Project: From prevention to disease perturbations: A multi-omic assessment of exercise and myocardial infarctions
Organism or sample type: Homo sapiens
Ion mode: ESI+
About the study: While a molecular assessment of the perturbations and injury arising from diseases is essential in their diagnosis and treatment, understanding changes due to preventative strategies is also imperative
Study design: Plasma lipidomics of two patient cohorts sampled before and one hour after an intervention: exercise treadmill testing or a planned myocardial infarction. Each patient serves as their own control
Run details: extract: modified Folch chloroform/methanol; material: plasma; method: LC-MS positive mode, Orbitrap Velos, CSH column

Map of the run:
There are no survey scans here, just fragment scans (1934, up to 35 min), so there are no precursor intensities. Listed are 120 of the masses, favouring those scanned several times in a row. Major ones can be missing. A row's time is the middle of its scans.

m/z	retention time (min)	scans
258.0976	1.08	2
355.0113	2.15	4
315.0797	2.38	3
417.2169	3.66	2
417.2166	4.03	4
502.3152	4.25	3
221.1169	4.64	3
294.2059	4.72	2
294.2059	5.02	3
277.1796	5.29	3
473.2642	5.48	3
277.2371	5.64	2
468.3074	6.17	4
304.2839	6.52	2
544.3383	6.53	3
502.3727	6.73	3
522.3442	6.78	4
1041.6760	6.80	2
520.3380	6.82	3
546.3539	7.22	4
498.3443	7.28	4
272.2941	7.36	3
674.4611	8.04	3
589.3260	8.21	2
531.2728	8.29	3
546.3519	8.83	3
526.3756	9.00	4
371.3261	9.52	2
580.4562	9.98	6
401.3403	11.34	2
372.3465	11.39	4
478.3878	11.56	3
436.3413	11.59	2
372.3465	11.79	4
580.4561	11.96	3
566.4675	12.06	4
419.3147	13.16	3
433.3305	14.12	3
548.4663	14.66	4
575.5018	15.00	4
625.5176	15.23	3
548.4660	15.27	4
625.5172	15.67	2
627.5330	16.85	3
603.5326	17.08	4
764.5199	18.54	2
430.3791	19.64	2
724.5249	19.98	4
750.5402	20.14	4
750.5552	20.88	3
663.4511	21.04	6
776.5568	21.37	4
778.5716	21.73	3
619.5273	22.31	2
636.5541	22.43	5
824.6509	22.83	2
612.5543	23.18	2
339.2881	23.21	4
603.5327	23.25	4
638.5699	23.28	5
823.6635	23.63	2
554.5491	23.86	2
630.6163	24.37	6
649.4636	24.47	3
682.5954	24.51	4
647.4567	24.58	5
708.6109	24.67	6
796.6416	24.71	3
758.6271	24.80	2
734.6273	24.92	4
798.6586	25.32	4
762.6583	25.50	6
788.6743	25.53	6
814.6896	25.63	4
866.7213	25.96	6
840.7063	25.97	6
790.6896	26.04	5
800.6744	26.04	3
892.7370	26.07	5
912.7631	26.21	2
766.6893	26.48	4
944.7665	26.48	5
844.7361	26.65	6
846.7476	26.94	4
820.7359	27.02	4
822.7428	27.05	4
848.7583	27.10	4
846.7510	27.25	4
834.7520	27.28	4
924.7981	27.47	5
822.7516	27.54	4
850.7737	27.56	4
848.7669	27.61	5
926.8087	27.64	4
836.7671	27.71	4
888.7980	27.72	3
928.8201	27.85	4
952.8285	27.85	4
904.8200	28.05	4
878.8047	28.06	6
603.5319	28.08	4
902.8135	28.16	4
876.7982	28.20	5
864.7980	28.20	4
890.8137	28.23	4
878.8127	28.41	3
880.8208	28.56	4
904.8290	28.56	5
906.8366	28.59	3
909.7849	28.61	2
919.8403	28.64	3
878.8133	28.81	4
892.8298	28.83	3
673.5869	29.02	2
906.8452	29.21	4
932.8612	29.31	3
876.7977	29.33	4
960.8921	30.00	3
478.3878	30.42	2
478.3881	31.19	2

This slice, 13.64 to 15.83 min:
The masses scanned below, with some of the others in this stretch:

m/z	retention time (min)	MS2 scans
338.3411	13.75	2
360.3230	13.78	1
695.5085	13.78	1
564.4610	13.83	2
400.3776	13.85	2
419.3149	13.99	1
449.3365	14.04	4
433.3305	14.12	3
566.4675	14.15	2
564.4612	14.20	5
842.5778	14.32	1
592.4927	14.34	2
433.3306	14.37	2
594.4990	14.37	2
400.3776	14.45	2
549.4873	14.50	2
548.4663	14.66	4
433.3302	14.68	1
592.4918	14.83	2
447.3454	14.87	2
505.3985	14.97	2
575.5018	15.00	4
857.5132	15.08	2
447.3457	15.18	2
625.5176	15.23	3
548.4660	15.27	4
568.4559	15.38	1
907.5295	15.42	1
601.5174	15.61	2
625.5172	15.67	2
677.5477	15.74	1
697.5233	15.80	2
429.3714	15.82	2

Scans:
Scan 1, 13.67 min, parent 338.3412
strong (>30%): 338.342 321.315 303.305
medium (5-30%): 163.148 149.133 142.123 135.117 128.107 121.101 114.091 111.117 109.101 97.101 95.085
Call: C22H43NO, seen as [M+H]+: FA 22:1 amide. The chain is known only by its carbons and double bonds. Compound class: fatty acid amide.
Annotated peaks:
  97.101 C7H13+
  109.101 C8H13+
  111.117 C8H15+
  114.091 C6H12NO+
  121.101 C9H13+
  128.107 C7H14NO+
  135.117 C10H15+
  142.123 C8H16NO+
  149.133 C11H17+
  163.148 C12H19+
  303.305 C22H39+ loss of H2O + NH3
  321.315 C22H41O+ loss of NH3
  338.342 precursor

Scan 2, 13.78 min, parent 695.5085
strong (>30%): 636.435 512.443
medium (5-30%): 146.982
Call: C37H73N2NaO6P+; most likely C37H73N2O6P as [M+Na]+. No structure assigned. Estimated probability 0.99. Class: Sphingolipids.
Annotated peaks:
  146.982 C2H5NaO4P+
  512.443 C32H59NNaO2+
  636.435 C34H64NNaO6P+ loss of C3H9N

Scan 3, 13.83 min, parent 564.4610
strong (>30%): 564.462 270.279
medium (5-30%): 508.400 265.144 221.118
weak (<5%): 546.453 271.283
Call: Ion C34H62NO5+; neutral C34H61NO5, RDBE 5; structure open.
Annotated peaks:
  221.118 C13H17O3+
  265.144 C15H21O4+
  270.279 C17H36NO+
  508.400 C30H54NO5+ loss of C4H8
  546.453 C34H60NO4+ loss of H2O
  564.462 precursor

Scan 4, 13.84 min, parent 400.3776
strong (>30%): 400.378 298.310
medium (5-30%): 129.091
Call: Tentative composition C24H50NO3+. Estimated probability 0.74.
Annotated peaks:
  129.091 C7H13O2+
  298.310 C19H40NO+
  400.378 precursor

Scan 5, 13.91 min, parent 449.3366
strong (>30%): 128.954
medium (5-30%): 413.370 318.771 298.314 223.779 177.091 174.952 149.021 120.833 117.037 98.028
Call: Tentative composition C26H45N2O4+. This scan alone may not settle the call.

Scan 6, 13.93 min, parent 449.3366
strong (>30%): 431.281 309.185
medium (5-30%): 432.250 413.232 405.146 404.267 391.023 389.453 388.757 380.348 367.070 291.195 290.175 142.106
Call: Tentative composition C26H45N2O4+. This scan alone may not settle the call. Some main peaks are unassigned, so the spectrum may be mixed.

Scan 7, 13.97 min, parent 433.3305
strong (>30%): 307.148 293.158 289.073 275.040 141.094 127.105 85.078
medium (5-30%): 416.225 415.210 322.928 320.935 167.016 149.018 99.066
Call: Tentative composition C27H45O4+. This scan alone may not settle the call. Some main peaks are unassigned, so the spectrum may be mixed.

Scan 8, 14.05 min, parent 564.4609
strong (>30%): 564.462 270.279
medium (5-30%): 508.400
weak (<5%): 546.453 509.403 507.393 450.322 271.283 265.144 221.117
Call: Formula C34H61NO5 ([M+H]+), rings plus double bonds: 5. No structure assigned.
Annotated peaks:
  221.117 C13H17O3+
  265.144 C15H21O4+
  270.279 C17H36NO+
  450.322 C26H44NO5+
  508.400 C30H54NO5+ loss of C4H8
  546.453 C34H60NO4+ loss of H2O
  564.462 precursor

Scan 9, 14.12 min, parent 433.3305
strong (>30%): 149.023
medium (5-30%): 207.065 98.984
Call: Tentative composition C27H45O4+. Estimated probability 0.58.
Chance of each structure for C27H44O4 [M+H]+:
  2-O-decyl 1-O-nonyl benzene-1,2-dicarboxylate, CCCCCCCCCCOC(=O)c1ccccc1C(=O)OCCCCCCCCC 0.16
  not listed 0.84
Annotated peaks:
  149.023 C8H5O3+
  207.065 C11H11O4+

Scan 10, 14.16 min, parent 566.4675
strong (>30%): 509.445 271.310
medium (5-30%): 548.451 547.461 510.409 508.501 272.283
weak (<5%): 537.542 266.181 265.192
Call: Formula candidates: C36H60N3O2+, score 0.12. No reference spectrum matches.

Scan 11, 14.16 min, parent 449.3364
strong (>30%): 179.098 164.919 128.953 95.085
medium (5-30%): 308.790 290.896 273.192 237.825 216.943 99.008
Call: Tentative composition C26H45N2O4+. This scan alone may not settle the call.

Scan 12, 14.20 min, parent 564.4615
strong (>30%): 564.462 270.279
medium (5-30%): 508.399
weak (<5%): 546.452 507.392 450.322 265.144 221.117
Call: C34H62NO5+ fits the precursor's mass; [M+H]+ of C34H61NO5. Structure not assigned.
Annotated peaks:
  221.117 C13H17O3+
  265.144 C15H21O4+
  270.279 C17H36NO+
  450.322 C26H44NO5+
  508.399 C30H54NO5+ loss of C4H8
  546.452 C34H60NO4+ loss of H2O
  564.462 precursor

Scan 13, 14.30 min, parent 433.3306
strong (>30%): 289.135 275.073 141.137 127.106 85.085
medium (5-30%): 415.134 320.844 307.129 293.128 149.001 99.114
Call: Tentative composition C27H45O4+. This scan alone may not settle the call. Some main peaks are unassigned, so the spectrum may be mixed.

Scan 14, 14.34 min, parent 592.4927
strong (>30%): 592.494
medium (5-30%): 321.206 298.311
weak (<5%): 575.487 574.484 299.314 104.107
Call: Formula C36H65NO5 ([M+H]+), rings plus double bonds: 5. No structure assigned.
Annotated peaks:
  104.107 C5H14NO+
  298.311 C19H40NO+
  321.206 C19H29O4+
  574.484 C36H64NO4+ loss of H2O
  592.494 precursor

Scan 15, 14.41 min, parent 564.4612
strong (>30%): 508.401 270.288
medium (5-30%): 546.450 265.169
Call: Losses from the precursor: H2O to 546.450, C4H8 to 508.401. No formula scored well. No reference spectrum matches.

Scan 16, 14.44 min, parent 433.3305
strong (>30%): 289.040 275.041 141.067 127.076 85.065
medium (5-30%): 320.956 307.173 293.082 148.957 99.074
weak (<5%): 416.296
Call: Tentative composition C27H45O4+. This scan alone may not settle the call. Some main peaks are unassigned, so the spectrum may be mixed.

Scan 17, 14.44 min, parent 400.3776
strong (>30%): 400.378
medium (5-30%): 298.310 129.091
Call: Tentative composition C24H50NO3+. Estimated probability 0.74.
Annotated peaks:
  129.091 C7H13O2+
  298.310 C19H40NO+
  400.378 precursor

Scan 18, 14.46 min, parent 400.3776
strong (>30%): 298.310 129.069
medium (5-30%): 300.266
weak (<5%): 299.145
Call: Composition C24H50NO3+; not identified further. Estimated probability 0.92.
Annotated peaks:
  298.310 C19H40NO+

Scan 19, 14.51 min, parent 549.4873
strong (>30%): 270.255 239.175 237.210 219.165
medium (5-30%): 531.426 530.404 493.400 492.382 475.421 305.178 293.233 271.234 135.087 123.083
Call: Composition C35H65O4+; not identified further. This scan alone may not settle the call.

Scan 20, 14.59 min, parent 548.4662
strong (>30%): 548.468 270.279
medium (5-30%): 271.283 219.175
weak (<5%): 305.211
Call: Formula only (level 4): ion C34H62NO4+; adduct uncertain.
Annotated peaks:
  219.175 C15H23O+
  270.279 C17H36NO+
  305.211 C19H29O3+
  548.468 precursor

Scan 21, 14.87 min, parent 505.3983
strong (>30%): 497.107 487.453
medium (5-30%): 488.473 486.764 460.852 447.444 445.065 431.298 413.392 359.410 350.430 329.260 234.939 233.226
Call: Tentative composition C30H53N2O4+. This scan alone may not settle the call. Some main peaks are unassigned, so the spectrum may be mixed.

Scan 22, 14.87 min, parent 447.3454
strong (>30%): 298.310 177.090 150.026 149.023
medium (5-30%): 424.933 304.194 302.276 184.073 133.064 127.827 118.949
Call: Tentative composition C28H47O4+. Estimated probability 0.69. Class: Benzene and substituted derivatives. This scan alone may not settle the call.
Annotated peaks:
  133.064 C9H9O+
  149.023 C8H5O3+
  177.090 C11H13O2+

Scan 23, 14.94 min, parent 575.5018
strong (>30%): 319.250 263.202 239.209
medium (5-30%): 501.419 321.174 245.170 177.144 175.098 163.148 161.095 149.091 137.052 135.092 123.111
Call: Tentative composition C37H67O4+. This scan alone may not settle the call.

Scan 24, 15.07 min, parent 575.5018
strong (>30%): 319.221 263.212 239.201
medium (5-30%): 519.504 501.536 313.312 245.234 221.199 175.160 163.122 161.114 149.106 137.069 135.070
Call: Tentative composition C37H67O4+. This scan alone may not settle the call. Some main peaks are unassigned, so the spectrum may be mixed.

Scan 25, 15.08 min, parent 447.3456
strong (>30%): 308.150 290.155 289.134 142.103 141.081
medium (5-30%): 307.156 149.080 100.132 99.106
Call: Tentative composition C28H47O4+. This scan alone may not settle the call. Some main peaks are unassigned, so the spectrum may be mixed.

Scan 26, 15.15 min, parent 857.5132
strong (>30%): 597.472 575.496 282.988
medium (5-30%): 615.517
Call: Tentative composition C43H79NaO13P+. This scan alone may not settle the call. Estimated probability 0.72.
Annotated peaks:
  615.517 C36H71O7+

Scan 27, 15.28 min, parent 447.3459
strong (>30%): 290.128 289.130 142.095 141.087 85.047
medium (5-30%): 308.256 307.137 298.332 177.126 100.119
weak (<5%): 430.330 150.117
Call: Tentative composition C28H47O4+. This scan alone may not settle the call. Some main peaks are unassigned, so the spectrum may be mixed.

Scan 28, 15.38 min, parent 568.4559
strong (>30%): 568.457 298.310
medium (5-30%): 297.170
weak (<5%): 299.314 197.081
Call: Best formula C33H61NO6 as [M+H]+; not identified further.
Annotated peaks:
  197.081 C10H13O4+
  297.170 C16H25O5+
  298.310 C19H40NO+
  568.457 precursor

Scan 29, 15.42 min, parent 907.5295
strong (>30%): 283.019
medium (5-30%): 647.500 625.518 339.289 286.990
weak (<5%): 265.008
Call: C47H81NaO13P+; most likely C47H81O13P as [M+Na]+. No structure assigned. Estimated probability 0.98. Class: Glycerophospholipids.
Annotated peaks:
  265.008 C6H11NaO8P+
  283.019 C6H13NaO9P+
  339.289 C21H39O3+

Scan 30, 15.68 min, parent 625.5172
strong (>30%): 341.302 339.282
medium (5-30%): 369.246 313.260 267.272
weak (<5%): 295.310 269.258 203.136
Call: Composition C41H69O4+; not identified further. This scan alone may not settle the call.

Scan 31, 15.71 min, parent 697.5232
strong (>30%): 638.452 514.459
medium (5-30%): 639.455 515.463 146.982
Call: [M+Na]+ of SM 32:1;O2, C37H75N2O6P. Estimated probability 0.96.
Annotated peaks:
  146.982 C2H5NaO4P+
  638.452 C34H66NNaO6P+ loss of C3H9N

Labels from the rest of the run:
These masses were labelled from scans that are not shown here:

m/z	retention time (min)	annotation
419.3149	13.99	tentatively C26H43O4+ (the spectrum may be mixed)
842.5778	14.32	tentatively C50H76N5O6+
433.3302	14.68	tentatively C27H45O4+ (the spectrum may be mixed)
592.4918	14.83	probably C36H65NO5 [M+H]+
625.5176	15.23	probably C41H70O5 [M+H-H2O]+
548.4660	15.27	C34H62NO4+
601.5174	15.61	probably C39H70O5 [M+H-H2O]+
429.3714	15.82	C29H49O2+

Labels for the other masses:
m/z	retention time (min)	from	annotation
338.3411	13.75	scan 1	putatively FA 22:1 amide, C22H43NO [M+H]+, usually a lab contaminant
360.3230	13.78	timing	probably [M+Na]+ of the molecule that gives 338.3411 (putatively FA 22:1 amide), usually a lab contaminant
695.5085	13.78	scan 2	probably C37H73N2O6P [M+Na]+
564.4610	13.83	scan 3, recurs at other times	C34H62NO5+ (perhaps background, or a peak's tail)
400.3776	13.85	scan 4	tentatively C24H50NO3+
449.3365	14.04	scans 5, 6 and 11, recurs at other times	tentatively C26H45N2O4+ (perhaps background, or a peak's tail)
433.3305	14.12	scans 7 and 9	tentatively C27H45O4+ (the spectrum may be mixed)
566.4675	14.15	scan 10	unknown
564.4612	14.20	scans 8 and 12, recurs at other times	probably C34H61NO5 [M+H]+ (perhaps background, or a peak's tail)
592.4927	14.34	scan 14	probably C36H65NO5 [M+H]+
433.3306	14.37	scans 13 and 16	tentatively C27H45O4+ (the spectrum may be mixed)
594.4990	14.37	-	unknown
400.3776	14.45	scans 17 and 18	tentatively C24H50NO3+
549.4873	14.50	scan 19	probably C35H65O4+
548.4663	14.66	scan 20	C34H62NO4+
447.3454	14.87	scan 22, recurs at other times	tentatively C28H47O4+ (perhaps background, or a peak's tail)
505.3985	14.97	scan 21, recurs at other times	tentatively C30H53N2O4+ (the spectrum may be mixed) (perhaps background, or a peak's tail)
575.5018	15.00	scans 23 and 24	tentatively C37H67O4+
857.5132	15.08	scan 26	tentatively C43H79NaO13P+
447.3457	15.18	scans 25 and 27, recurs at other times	tentatively C28H47O4+ (the spectrum may be mixed) (perhaps background, or a peak's tail)
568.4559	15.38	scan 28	probably C33H61NO6 [M+H]+
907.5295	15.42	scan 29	probably C47H81O13P [M+Na]+
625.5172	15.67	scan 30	probably C41H69O4+
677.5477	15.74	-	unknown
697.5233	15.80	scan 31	SM 32:1;O2, C37H75N2O6P [M+Na]+

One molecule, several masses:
- At 13.75 min, 2 masses probably come from one molecule, putatively FA 22:1 amide (C22H43NO), usually a lab contaminant: 338.3411 [M+H]+ and 360.3230 [M+Na]+.